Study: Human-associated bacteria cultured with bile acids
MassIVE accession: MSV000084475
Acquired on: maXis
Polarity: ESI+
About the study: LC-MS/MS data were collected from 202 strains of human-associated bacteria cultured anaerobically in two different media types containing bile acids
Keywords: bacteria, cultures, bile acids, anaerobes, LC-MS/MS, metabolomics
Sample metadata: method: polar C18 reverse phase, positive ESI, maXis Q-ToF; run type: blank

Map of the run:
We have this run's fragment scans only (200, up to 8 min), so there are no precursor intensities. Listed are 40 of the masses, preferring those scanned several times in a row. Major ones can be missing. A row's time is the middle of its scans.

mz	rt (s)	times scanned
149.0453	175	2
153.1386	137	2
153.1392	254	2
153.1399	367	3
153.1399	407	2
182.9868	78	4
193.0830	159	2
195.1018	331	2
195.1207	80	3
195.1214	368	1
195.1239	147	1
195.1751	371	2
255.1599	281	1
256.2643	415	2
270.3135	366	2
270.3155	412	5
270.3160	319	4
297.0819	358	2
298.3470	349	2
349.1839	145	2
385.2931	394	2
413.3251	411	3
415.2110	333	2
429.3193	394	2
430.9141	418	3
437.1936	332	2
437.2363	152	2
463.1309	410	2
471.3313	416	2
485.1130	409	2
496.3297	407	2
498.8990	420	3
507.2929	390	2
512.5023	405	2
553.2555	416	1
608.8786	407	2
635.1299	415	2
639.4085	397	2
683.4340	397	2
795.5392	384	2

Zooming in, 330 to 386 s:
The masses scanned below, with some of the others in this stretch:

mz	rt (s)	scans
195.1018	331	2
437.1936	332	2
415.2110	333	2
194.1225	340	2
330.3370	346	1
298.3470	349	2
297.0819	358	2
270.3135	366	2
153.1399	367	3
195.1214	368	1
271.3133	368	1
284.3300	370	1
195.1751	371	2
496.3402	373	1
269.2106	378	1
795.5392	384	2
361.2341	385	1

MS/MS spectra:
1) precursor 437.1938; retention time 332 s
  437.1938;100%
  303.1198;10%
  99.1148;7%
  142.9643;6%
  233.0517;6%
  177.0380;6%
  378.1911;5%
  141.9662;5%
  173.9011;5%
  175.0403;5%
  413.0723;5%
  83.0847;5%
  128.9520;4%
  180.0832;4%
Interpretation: Best ion formula, uncertain: C24H30NaO6+. A better scan would help confirm this.

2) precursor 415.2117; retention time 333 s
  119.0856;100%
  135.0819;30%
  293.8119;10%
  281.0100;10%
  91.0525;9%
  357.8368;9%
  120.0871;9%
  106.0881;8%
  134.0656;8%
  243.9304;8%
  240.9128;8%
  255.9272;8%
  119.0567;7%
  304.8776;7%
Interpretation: Ion C24H31O6+, likely [M+H]+ of C24H30O6; structure open. A better scan would help confirm this.
Fragment ions: 119.0856 = C9H11+

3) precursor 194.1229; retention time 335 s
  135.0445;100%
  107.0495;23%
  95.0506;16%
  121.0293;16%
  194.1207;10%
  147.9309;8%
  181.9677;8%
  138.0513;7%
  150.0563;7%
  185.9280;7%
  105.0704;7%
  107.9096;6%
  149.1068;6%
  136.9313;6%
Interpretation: No confident match or formula.

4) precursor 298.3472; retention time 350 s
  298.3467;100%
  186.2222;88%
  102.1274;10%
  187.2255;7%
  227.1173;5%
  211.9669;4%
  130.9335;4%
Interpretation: Composition C20H44N+; not identified further. A better scan would help confirm this.
Fragment ions: 298.3467 = C20H44N+ precursor | 186.2222 = C12H28N+ | 102.1274 = C6H16N+

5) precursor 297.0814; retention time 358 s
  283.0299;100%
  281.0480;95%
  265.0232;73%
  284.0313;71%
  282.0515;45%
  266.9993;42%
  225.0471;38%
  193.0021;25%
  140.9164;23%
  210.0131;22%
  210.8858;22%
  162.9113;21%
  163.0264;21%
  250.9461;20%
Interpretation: Likely siloxane background ion. A better scan would help confirm this.

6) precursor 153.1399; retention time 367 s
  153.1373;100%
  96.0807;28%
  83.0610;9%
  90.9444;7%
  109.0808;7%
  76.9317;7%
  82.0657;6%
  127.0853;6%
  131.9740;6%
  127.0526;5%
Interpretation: Fragments with one fitting formula: 96.0807 C6H10N+, 83.0610 C4H7N2+, 82.0657 C5H8N+.

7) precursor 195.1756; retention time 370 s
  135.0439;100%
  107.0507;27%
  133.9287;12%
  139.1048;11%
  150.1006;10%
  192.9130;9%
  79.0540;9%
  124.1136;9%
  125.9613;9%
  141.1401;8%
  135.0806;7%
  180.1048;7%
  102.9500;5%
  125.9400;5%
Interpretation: Composition C13H23O+; not identified further. A better scan would help confirm this. Some main peaks are unassigned, so the spectrum may be mixed.

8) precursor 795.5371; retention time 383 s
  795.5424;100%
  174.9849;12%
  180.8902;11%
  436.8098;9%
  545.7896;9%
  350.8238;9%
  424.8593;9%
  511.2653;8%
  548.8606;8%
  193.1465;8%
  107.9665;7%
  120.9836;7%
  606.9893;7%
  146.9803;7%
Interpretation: Best ion formula, uncertain: C41H80O12P+. This ion alone may not settle the call.

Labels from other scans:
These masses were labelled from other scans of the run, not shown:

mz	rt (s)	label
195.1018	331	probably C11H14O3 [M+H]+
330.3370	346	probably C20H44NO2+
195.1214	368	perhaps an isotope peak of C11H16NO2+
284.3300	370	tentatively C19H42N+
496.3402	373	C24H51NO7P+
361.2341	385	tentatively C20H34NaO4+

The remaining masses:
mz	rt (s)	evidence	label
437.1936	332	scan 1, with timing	probably [M+Na]+ of the molecule that gives 415.2110 (C24H30O6)
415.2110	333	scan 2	probably C24H30O6 [M+H]+
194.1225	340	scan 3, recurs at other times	unknown (perhaps background, or a peak's tail)
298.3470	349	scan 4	probably C20H44N+
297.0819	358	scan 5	probably a siloxane background ion
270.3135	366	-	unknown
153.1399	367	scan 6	unknown
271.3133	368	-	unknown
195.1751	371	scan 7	probably C13H23O+ (the spectrum may be mixed)
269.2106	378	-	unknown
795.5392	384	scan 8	tentatively C41H80O12P+

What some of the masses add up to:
- At 333 s, 2 masses probably come from one molecule, C24H30O6: 415.2110 [M+H]+ and 437.1936 [M+Na]+.